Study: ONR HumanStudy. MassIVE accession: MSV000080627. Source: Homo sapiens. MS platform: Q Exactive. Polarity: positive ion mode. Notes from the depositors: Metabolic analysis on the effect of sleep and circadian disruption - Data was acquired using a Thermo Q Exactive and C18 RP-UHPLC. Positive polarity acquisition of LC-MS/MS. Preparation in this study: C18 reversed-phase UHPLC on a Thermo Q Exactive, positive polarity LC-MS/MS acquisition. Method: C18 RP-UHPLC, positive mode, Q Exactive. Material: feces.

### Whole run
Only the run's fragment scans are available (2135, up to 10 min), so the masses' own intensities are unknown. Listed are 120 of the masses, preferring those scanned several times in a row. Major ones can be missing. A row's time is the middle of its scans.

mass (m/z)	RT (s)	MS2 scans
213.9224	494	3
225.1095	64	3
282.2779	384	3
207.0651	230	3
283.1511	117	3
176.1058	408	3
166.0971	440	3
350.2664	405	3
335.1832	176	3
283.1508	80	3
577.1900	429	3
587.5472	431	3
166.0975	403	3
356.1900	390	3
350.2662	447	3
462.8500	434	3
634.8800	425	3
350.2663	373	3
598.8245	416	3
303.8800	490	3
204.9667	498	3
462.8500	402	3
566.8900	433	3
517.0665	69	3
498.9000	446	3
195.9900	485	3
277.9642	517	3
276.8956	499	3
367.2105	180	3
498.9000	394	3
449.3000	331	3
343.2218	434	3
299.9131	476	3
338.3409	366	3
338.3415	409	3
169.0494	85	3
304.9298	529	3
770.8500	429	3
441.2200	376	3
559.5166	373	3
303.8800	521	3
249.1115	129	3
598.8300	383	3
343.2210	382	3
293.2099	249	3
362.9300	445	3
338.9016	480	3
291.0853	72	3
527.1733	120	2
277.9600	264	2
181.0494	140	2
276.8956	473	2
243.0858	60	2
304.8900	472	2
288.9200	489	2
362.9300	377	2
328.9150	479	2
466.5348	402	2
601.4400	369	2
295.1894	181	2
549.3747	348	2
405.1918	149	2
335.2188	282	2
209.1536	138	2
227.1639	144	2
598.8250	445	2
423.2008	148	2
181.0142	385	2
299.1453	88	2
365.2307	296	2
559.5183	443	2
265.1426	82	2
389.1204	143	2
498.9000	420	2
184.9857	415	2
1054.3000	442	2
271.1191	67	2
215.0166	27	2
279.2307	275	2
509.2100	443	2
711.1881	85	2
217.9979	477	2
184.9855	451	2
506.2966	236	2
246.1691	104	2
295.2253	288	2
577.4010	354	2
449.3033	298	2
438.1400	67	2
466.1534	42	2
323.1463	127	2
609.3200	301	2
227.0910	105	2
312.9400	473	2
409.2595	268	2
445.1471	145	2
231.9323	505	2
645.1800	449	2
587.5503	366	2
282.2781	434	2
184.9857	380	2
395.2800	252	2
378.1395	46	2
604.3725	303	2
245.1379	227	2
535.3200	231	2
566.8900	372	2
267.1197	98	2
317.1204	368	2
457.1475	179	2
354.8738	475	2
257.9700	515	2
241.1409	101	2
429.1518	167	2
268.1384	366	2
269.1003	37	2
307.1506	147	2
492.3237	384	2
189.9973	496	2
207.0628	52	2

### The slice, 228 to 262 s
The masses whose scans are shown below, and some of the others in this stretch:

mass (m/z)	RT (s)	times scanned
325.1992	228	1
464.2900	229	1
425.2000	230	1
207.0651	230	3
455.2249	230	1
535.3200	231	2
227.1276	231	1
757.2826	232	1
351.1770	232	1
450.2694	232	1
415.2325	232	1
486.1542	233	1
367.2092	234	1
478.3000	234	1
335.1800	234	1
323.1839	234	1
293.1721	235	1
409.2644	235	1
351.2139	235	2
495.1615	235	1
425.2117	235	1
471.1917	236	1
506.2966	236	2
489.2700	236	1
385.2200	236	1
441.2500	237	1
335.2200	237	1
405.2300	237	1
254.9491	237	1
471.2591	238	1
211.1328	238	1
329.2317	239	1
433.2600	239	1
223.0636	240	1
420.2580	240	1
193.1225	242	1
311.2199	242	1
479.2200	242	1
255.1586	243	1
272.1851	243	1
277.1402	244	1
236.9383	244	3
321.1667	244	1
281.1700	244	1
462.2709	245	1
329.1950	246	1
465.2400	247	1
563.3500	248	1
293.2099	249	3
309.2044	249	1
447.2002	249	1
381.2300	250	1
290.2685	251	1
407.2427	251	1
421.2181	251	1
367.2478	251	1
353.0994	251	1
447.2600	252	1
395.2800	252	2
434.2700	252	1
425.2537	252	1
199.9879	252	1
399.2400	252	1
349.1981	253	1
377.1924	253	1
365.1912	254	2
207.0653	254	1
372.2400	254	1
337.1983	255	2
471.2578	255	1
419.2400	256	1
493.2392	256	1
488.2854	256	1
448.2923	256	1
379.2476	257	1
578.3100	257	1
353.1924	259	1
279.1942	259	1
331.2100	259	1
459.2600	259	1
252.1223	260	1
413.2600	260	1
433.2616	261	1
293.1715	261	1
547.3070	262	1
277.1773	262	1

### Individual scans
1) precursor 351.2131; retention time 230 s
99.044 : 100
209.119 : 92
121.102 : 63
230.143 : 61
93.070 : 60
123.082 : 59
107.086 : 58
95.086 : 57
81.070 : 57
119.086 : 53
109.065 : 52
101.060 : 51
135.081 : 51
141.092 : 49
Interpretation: The ion is C20H31O5+. This scan alone may not settle the call. Confidence 0.94.
Peaks:
- 209.119 C12H17O3+
- 141.092 C8H13O2+
- 135.081 C9H11O+
- 123.082 C8H11O+
- 121.102 C9H13+
- 119.086 C9H11+
- 109.065 C7H9O+
- 107.086 C8H11+
- 101.060 C5H9O2+
- 99.044 C5H7O2+
- 95.086 C7H11+
- 93.070 C7H9+
- 81.070 C6H9+

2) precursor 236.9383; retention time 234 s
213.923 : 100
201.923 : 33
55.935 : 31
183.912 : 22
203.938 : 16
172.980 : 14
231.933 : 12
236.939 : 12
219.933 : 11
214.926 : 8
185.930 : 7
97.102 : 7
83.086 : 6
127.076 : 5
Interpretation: Reads as inorganic or metal-containing ion. Confidence 0.80.

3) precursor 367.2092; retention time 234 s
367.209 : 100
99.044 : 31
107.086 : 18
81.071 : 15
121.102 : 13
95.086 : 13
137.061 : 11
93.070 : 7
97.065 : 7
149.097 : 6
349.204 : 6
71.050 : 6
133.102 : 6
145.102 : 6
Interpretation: Ion C20H31O6+, likely [M+H]+ of C20H30O6; structure open. This scan alone may not settle the call. Confidence 0.72.
Peaks:
- 367.209 precursor
- 149.097 C10H13O+
- 145.102 C11H13+
- 137.061 C8H9O2+
- 133.102 C10H13+
- 121.102 C9H13+
- 107.086 C8H11+
- 99.044 C5H7O2+
- 97.065 C6H9O+
- 95.086 C7H11+
- 93.070 C7H9+
- 81.071 C6H9+
- 71.050 C4H7O+

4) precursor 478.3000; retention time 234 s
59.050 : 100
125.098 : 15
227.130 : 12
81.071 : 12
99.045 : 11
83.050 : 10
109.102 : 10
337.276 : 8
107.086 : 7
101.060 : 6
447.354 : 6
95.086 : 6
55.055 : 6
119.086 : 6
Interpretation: Ion C23H44NO9+, likely [M+NH4]+ of C23H40O9; structure open. Confidence 0.84.
Peaks:
- 337.276 C21H37O3+
- 119.086 C9H11+
- 109.102 C8H13+
- 107.086 C8H11+
- 101.060 C5H9O2+
- 99.045 C5H7O2+
- 95.086 C7H11+
- 83.050 C5H7O+
- 81.071 C6H9+
- 59.050 C3H7O+
- 55.055 C4H7+

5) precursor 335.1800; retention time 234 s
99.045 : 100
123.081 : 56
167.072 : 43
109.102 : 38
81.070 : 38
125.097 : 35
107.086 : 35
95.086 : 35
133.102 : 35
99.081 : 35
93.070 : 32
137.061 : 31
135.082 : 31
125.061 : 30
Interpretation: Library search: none. Candidate ion formulas, none certain: C14H27N2O7+, score 0.21. Small ions: 125.061 C7H9O2+, 123.081 C8H11O+, 109.102 C8H13+, 107.086 C8H11+, 99.045 C5H7O2+, 95.086 C7H11+, 93.070 C7H9+, 81.070 C6H9+.

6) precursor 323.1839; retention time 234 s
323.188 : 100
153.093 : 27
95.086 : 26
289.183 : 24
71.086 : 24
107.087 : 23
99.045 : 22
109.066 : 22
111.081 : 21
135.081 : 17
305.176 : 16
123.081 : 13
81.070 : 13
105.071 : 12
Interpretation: Tentative composition C18H27O5+. This scan alone may not settle the call. Confidence 0.73.
Peaks:
- 323.188 precursor
- 305.176 C18H25O4+
- 135.081 C9H11O+
- 123.081 C8H11O+
- 111.081 C7H11O+
- 109.066 C7H9O+
- 107.087 C8H11+
- 105.071 C8H9+
- 99.045 C5H7O2+
- 95.086 C7H11+
- 81.070 C6H9+
- 71.086 C5H11+

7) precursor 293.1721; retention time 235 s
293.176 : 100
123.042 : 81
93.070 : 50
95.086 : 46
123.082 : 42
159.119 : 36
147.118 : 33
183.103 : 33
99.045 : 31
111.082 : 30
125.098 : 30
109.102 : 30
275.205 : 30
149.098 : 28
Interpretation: Tentative composition C17H25O4+. This scan alone may not settle the call. Confidence 0.88.
Peaks:
- 293.176 precursor
- 183.103 C10H15O3+
- 123.082 C8H11O+
- 111.082 C7H11O+
- 109.102 C8H13+
- 99.045 C5H7O2+
- 95.086 C7H11+
- 93.070 C7H9+

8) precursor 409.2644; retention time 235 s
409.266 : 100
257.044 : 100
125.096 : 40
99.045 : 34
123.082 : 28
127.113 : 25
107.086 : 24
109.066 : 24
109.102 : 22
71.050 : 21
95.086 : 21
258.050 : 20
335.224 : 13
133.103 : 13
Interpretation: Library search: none. No confident formula. Small ions: 123.082 C8H11O+, 109.102 C8H13+, 109.066 C7H9O+, 107.086 C8H11+, 99.045 C5H7O2+, 95.086 C7H11+.

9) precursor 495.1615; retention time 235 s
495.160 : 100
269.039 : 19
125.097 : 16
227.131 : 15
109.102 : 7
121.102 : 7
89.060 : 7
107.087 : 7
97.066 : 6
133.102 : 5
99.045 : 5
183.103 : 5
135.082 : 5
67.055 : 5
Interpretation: Tentative composition C25H28NaO9+. This ion alone may not settle the call. Confidence 0.64.
Peaks:
- 495.160 precursor
- 183.103 C10H15O3+
- 133.102 C10H13+
- 125.097 C8H13O+
- 121.102 C9H13+
- 109.102 C8H13+
- 107.087 C8H11+
- 99.045 C5H7O2+
- 97.066 C6H9O+
- 89.060 C4H9O2+
- 67.055 C5H7+

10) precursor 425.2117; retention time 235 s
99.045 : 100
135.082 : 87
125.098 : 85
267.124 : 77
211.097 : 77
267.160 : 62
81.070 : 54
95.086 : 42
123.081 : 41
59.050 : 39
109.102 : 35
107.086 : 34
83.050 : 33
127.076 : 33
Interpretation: Tentative composition C20H34NaO8+. This ion alone may not settle the call. Confidence 0.55.
Peaks:
- 267.160 C15H23O4+
- 267.124 C14H19O5+
- 211.097 C11H15O4+
- 127.076 C7H11O2+
- 123.081 C8H11O+
- 109.102 C8H13+
- 107.086 C8H11+
- 99.045 C5H7O2+
- 95.086 C7H11+
- 83.050 C5H7O+
- 81.070 C6H9+
- 59.050 C3H7O+

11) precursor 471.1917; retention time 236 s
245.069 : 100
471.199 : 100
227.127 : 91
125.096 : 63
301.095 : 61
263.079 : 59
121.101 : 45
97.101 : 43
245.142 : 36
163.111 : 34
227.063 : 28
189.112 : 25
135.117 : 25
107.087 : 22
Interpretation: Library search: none. No confident formula. Small ions: 135.117 C10H15+, 121.101 C9H13+, 107.087 C8H11+, 97.101 C7H13+.

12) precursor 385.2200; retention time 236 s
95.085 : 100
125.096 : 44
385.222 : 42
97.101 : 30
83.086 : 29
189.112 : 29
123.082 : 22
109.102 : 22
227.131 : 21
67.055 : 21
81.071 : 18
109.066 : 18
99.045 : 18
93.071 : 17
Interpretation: Tentative composition C20H33O7+. This ion alone may not settle the call. Confidence 0.85.
Peaks:
- 385.222 precursor
- 189.112 C9H17O4+
- 125.096 C8H13O+
- 109.102 C8H13+
- 109.066 C7H9O+
- 99.045 C5H7O2+
- 97.101 C7H13+
- 95.085 C7H11+
- 93.071 C7H9+
- 83.086 C6H11+
- 81.071 C6H9+
- 67.055 C5H7+

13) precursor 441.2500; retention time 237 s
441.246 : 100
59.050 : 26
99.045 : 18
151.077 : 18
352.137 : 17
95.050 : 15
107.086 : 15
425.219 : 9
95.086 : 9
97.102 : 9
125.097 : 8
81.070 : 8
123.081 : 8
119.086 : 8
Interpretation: Tentative composition C23H37O8+. May be an in-source fragment. Confidence 0.56.
Peaks:
- 441.246 precursor
- 425.219 C22H33O8+
- 125.097 C8H13O+
- 123.081 C8H11O+
- 119.086 C9H11+
- 107.086 C8H11+
- 99.045 C5H7O2+
- 97.102 C7H13+
- 95.086 C7H11+
- 95.050 C6H7O+
- 81.070 C6H9+
- 59.050 C3H7O+

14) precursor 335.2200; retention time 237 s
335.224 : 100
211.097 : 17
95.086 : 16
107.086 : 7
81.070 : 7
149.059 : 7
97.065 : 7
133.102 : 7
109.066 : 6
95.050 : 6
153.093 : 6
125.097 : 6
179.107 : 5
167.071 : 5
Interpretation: Ion C20H31O4+, likely [M+H]+ of C20H30O4; structure open. Confidence 0.74.
Peaks:
- 335.224 precursor
- 211.097 C11H15O4+
- 179.107 C11H15O2+
- 167.071 C9H11O3+
- 149.059 C9H9O2+
- 133.102 C10H13+
- 125.097 C8H13O+
- 109.066 C7H9O+
- 107.086 C8H11+
- 97.065 C6H9O+
- 95.086 C7H11+
- 95.050 C6H7O+
- 81.070 C6H9+

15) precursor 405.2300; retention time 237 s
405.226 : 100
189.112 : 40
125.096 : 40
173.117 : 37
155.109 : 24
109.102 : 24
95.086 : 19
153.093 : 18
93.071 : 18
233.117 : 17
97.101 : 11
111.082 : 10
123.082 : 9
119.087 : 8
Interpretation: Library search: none. No confident formula. Small ions: 123.082 C8H11O+, 111.082 C7H11O+, 109.102 C8H13+, 97.101 C7H13+, 95.086 C7H11+, 93.071 C7H9+.

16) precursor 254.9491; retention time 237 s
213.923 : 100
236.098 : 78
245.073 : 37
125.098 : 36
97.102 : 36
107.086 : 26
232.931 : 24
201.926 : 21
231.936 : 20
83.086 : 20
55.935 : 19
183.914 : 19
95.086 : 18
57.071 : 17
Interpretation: Reads as inorganic or metal-containing ion. This scan alone may not settle the call. Confidence 0.78.

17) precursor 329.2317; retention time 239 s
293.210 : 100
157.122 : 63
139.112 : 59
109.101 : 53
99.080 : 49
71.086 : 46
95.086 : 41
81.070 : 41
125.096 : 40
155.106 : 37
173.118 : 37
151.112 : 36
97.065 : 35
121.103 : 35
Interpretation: The ion is C18H33O5+. Confidence 1.00.
Peaks:
- 293.210 C18H29O3+
- 173.118 C9H17O3+
- 157.122 C9H17O2+
- 155.106 C9H15O2+
- 151.112 C10H15O+
- 139.112 C9H15O+
- 125.096 C8H13O+
- 109.101 C8H13+
- 99.080 C6H11O+
- 97.065 C6H9O+
- 95.086 C7H11+
- 81.070 C6H9+
- 71.086 C5H11+

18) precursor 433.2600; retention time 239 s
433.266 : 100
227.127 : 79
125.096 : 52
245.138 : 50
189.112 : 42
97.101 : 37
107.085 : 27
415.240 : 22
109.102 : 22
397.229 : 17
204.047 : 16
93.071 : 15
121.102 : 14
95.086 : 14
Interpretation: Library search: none. Candidate ion formulas, none certain: C25H37O6+, score 0.23; C26H33N4O2+, score 0.14; C22H41O6S+, score 0.11. Small ions: 121.102 C9H13+, 109.102 C8H13+, 107.085 C8H11+, 97.101 C7H13+, 95.086 C7H11+, 93.071 C7H9+.

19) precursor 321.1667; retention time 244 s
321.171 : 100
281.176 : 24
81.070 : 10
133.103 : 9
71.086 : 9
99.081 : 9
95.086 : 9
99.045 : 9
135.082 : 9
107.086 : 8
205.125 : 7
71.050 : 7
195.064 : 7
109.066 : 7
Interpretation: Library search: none. No confident formula. Small ions: 109.066 C7H9O+, 107.086 C8H11+, 95.086 C7H11+, 81.070 C6H9+, 71.086 C5H11+.

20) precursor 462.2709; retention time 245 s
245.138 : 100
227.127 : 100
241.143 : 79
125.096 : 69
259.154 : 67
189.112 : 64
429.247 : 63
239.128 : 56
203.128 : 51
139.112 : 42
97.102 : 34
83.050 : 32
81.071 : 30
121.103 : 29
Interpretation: Tentative composition C22H40NO9+. This scan alone may not settle the call. Confidence 0.89.
Peaks:
- 259.154 C13H23O5+
- 245.138 C12H21O5+
- 241.143 C13H21O4+
- 239.128 C13H19O4+
- 227.127 C12H19O4+
- 203.128 C10H19O4+
- 189.112 C9H17O4+
- 139.112 C9H15O+
- 125.096 C8H13O+
- 97.102 C7H13+
- 83.050 C5H7O+
- 81.071 C6H9+

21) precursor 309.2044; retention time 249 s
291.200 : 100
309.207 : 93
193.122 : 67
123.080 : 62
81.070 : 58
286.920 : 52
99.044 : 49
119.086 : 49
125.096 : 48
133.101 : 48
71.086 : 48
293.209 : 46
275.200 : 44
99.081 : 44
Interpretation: The ion is C18H29O4+. Confidence 1.00.
Peaks:
- 309.207 precursor
- 193.122 C12H17O2+
- 133.101 C10H13+
- 125.096 C8H13O+
- 123.080 C8H11O+
- 119.086 C9H11+
- 99.081 C6H11O+
- 99.044 C5H7O2+
- 81.070 C6H9+
- 71.086 C5H11+

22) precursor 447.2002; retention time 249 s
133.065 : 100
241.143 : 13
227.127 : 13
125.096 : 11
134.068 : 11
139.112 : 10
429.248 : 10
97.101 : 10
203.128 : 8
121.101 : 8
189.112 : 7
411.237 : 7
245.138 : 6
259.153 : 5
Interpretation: Ion C24H31O8+, likely [M+H]+ of C24H30O8; structure open. This scan alone may not settle the call. Confidence 0.72.
Peaks:
- 259.153 C13H23O5+
- 245.138 C12H21O5+
- 241.143 C13H21O4+
- 227.127 C12H19O4+
- 203.128 C10H19O4+
- 189.112 C9H17O4+
- 139.112 C9H15O+
- 133.065 C9H9O+
- 125.096 C8H13O+
- 121.101 C9H13+
- 97.101 C7H13+

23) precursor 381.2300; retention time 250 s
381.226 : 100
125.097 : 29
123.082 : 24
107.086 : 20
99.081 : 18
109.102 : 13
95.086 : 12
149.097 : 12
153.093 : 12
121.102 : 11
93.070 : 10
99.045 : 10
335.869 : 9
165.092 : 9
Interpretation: Tentatively the lipid MG 18:5;O2 (C21H32O6, [M+H]+). This scan alone may not settle the call. Confidence 0.65.
Peaks:
- 381.226 precursor
- 165.092 C10H13O2+
- 149.097 C10H13O+
- 125.097 C8H13O+
- 123.082 C8H11O+
- 121.102 C9H13+
- 109.102 C8H13+
- 107.086 C8H11+
- 99.081 C6H11O+
- 99.045 C5H7O2+
- 95.086 C7H11+
- 93.070 C7H9+

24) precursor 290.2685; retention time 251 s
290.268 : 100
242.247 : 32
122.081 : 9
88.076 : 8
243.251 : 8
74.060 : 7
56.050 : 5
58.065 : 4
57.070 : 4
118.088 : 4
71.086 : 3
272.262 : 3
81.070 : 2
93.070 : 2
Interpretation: Ion C16H36NO3+, likely [M+H]+ of C16H35NO3; structure open. Confidence 0.88.
Peaks:
- 290.268 precursor
- 242.247 C15H32NO+
- 122.081 C4H12NO3+
- 118.088 C5H12NO2+
- 93.070 C7H9+
- 88.076 C4H10NO+
- 81.070 C6H9+
- 74.060 C3H8NO+
- 71.086 C5H11+
- 58.065 C3H8N+
- 57.070 C4H9+
- 56.050 C3H6N+
Ranked candidates for C16H35NO3 [M+H]+:
- N,N-bis(2-hydroxyethyl)dodecan-1-amine oxide, CCCCCCCCCCCC[N+]([O-])(CCO)CCO 0.49
- none of these 0.51

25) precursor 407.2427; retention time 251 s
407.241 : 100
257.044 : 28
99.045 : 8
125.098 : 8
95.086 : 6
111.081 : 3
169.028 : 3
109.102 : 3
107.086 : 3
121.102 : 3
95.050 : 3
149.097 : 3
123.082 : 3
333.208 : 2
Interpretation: Tentative composition C23H35O6+. This ion alone may not settle the call.

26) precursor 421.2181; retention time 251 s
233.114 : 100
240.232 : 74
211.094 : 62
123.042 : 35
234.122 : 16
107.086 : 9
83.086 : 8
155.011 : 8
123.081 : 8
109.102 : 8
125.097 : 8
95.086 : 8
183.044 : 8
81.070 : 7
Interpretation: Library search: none. Candidate ion formulas, none certain: C18H33N2O9+, score 0.16. Small ions: 125.097 C8H13O+, 123.081 C8H11O+, 109.102 C8H13+, 107.086 C8H11+, 95.086 C7H11+, 83.086 C6H11+, 81.070 C6H9+.

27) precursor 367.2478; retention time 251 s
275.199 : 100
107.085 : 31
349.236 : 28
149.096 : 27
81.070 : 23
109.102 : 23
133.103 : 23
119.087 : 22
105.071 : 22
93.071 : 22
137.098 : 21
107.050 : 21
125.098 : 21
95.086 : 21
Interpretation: Tentatively the lipid MG 18:4;O (C21H34O5, [M+H]+). Confidence 0.67.
Peaks:
- 349.236 C21H33O4+
- 275.199 C18H27O2+
- 149.096 C10H13O+
- 119.087 C9H11+
- 109.102 C8H13+
- 107.085 C8H11+
- 107.050 C7H7O+
- 105.071 C8H9+
- 95.086 C7H11+
- 93.071 C7H9+
- 81.070 C6H9+

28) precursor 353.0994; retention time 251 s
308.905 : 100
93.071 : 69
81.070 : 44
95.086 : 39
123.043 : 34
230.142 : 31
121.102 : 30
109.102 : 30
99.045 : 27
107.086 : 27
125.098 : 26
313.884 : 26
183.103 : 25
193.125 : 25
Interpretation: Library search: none. No confident formula. Small ions: 121.102 C9H13+, 109.102 C8H13+, 107.086 C8H11+, 95.086 C7H11+, 93.071 C7H9+, 81.070 C6H9+.

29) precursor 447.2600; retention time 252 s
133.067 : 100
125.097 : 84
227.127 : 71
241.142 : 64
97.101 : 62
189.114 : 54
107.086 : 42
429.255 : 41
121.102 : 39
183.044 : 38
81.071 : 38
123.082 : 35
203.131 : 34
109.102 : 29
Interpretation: The ion is C22H39O9+. Confidence 0.96. Likely class: Glycerolipids.
Peaks:
- 241.142 C13H21O4+
- 227.127 C12H19O4+
- 183.044 C12H7O2+
- 125.097 C8H13O+
- 123.082 C8H11O+
- 121.102 C9H13+
- 109.102 C8H13+
- 107.086 C8H11+
- 97.101 C7H13+
- 81.071 C6H9+

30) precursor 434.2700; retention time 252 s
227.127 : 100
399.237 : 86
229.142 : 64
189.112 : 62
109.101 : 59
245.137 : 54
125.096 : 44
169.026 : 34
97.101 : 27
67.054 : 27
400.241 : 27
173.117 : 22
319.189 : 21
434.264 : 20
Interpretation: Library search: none. No confident formula. Small ions: 109.101 C8H13+, 97.101 C7H13+, 67.054 C5H7+.

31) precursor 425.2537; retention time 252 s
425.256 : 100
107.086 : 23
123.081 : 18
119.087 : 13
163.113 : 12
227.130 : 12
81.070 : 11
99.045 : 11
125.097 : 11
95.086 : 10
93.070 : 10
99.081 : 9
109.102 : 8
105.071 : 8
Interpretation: Tentative composition C23H37O7+. Confidence 0.82.
Peaks:
- 425.256 precursor
- 227.130 C12H19O4+
- 163.113 C11H15O+
- 125.097 C8H13O+
- 123.081 C8H11O+
- 119.087 C9H11+
- 109.102 C8H13+
- 107.086 C8H11+
- 105.071 C8H9+
- 99.081 C6H11O+
- 99.045 C5H7O2+
- 95.086 C7H11+
- 93.070 C7H9+
- 81.070 C6H9+

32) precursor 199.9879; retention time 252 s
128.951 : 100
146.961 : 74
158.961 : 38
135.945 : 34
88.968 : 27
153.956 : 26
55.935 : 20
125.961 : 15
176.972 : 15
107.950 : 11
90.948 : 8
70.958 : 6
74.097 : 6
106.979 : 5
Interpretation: Reads as inorganic or metal-containing ion. Confidence 0.80.

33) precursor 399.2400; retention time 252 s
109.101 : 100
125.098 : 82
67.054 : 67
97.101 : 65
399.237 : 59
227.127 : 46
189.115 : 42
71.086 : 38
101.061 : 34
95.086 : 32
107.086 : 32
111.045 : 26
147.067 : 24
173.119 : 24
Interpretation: Ion C21H35O7+, likely [M+H]+ of C21H34O7; structure open. Confidence 0.84.
Peaks:
- 399.237 precursor
- 227.127 C12H19O4+
- 111.045 C6H7O2+
- 109.101 C8H13+
- 107.086 C8H11+
- 101.061 C5H9O2+
- 97.101 C7H13+
- 95.086 C7H11+
- 71.086 C5H11+
- 67.054 C5H7+

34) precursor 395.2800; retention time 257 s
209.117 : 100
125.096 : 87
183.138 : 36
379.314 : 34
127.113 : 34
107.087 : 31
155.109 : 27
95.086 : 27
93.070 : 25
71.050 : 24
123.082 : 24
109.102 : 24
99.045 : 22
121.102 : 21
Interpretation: Ion C23H39O5+, likely [M+H]+ of C23H38O5; structure open. This scan alone may not settle the call. Confidence 0.81.
Peaks:
- 209.117 C12H17O3+
- 183.138 C11H19O2+
- 125.096 C8H13O+
- 123.082 C8H11O+
- 121.102 C9H13+
- 109.102 C8H13+
- 107.087 C8H11+
- 99.045 C5H7O2+
- 95.086 C7H11+
- 93.070 C7H9+
- 71.050 C4H7O+

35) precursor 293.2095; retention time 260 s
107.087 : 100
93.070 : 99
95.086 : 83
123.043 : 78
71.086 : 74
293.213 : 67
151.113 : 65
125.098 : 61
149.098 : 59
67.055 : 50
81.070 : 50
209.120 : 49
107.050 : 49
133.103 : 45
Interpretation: Ion C18H29O3+, likely [M+H]+ of C18H28O3; structure open. This scan alone may not settle the call. Confidence 0.76.
Peaks:
- 293.213 precursor
- 123.043 C7H7O2+
- 107.087 C8H11+
- 107.050 C7H7O+
- 95.086 C7H11+
- 93.070 C7H9+
- 81.070 C6H9+
- 71.086 C5H11+
- 67.055 C5H7+

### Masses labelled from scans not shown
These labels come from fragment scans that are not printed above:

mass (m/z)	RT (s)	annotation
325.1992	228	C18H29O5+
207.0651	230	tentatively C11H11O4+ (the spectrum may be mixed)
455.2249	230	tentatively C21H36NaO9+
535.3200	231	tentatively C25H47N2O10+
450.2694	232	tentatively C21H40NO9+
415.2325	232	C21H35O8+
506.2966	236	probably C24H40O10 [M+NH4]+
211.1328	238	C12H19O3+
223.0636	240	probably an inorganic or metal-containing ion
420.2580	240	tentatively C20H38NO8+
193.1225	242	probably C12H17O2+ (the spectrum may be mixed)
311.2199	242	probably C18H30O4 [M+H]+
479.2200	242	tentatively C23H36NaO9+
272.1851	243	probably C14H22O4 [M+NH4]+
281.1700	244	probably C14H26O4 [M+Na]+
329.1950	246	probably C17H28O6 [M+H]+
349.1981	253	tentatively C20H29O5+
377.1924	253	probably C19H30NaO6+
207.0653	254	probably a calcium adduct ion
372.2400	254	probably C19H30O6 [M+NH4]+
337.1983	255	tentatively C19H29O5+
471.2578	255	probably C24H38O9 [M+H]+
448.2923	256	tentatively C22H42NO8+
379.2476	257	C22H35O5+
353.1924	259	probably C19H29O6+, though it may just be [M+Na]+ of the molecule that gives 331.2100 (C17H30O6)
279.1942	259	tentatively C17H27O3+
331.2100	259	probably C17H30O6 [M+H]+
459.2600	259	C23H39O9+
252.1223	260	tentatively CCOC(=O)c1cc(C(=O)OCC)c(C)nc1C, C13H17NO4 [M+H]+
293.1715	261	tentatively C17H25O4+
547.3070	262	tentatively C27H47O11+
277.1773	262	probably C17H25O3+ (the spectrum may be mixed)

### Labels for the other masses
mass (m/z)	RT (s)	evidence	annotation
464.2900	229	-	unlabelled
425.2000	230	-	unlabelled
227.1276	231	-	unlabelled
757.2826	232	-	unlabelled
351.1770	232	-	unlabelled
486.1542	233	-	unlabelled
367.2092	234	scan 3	probably C20H30O6 [M+H]+
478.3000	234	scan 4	probably C23H40O9 [M+NH4]+
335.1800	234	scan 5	unlabelled
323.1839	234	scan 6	tentatively C18H27O5+
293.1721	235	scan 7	tentatively C17H25O4+
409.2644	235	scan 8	unlabelled
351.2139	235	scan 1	probably C20H31O5+
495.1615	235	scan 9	tentatively C25H28NaO9+
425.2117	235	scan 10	tentatively C20H34NaO8+
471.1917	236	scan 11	unlabelled
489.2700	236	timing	probably [M+H]+ of the molecule that gives 506.2966 (C24H40O10)
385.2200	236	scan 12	tentatively C20H33O7+
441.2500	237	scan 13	tentatively C23H37O8+
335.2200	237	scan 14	probably C20H30O4 [M+H]+
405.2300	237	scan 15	unlabelled
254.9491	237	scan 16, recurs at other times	probably an inorganic or metal-containing ion (perhaps background, or a peak's tail)
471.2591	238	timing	probably [M+H-H2O]+ of the molecule that gives 506.2966 (C24H40O10)
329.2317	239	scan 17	C18H33O5+
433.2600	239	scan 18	unlabelled
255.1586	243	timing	probably [M+H]+ of the molecule that gives 272.1851 (C14H22O4)
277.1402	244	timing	probably [M+Na]+ of the molecule that gives 272.1851 (C14H22O4)
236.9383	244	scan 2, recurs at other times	probably an inorganic or metal-containing ion (perhaps background, or a peak's tail)
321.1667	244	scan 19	unlabelled
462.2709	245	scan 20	tentatively C22H40NO9+
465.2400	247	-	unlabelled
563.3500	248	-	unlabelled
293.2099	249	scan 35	probably C18H28O3 [M+H]+
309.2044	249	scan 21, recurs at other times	C18H29O4+ (perhaps background, or a peak's tail)
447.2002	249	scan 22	probably C24H30O8 [M+H]+
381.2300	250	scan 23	tentatively MG 18:5;O2, C21H32O6 [M+H]+
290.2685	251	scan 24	probably C16H35NO3 [M+H]+
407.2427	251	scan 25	tentatively C23H35O6+
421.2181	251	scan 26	unlabelled
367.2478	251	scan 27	tentatively MG 18:4;O, C21H34O5 [M+H]+
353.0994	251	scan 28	unlabelled
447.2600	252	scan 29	C22H39O9+
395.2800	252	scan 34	probably C23H38O5 [M+H]+
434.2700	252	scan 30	unlabelled
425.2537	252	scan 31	tentatively C23H37O7+
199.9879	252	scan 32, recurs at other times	probably an inorganic or metal-containing ion (perhaps background, or a peak's tail)
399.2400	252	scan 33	probably C21H34O7 [M+H]+
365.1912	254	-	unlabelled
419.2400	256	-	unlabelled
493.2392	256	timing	probably [M+Na]+ of the molecule that gives 471.2578 (C24H38O9)
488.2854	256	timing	probably [M+NH4]+ of the molecule that gives 471.2578 (C24H38O9)
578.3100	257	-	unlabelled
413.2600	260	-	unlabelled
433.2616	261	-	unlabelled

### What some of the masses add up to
- At 236 s, 3 masses probably come from one molecule, C24H40O10: 506.2966 [M+NH4]+, 489.2700 [M+H]+ and 471.2591 [M+H-H2O]+.
- At 243 s, 3 masses probably come from one molecule, C14H22O4: 272.1851 [M+NH4]+, 255.1586 [M+H]+ and 277.1402 [M+Na]+.
- At 255 s, 3 masses probably come from one molecule, C24H38O9: 471.2578 [M+H]+, 493.2392 [M+Na]+ and 488.2854 [M+NH4]+.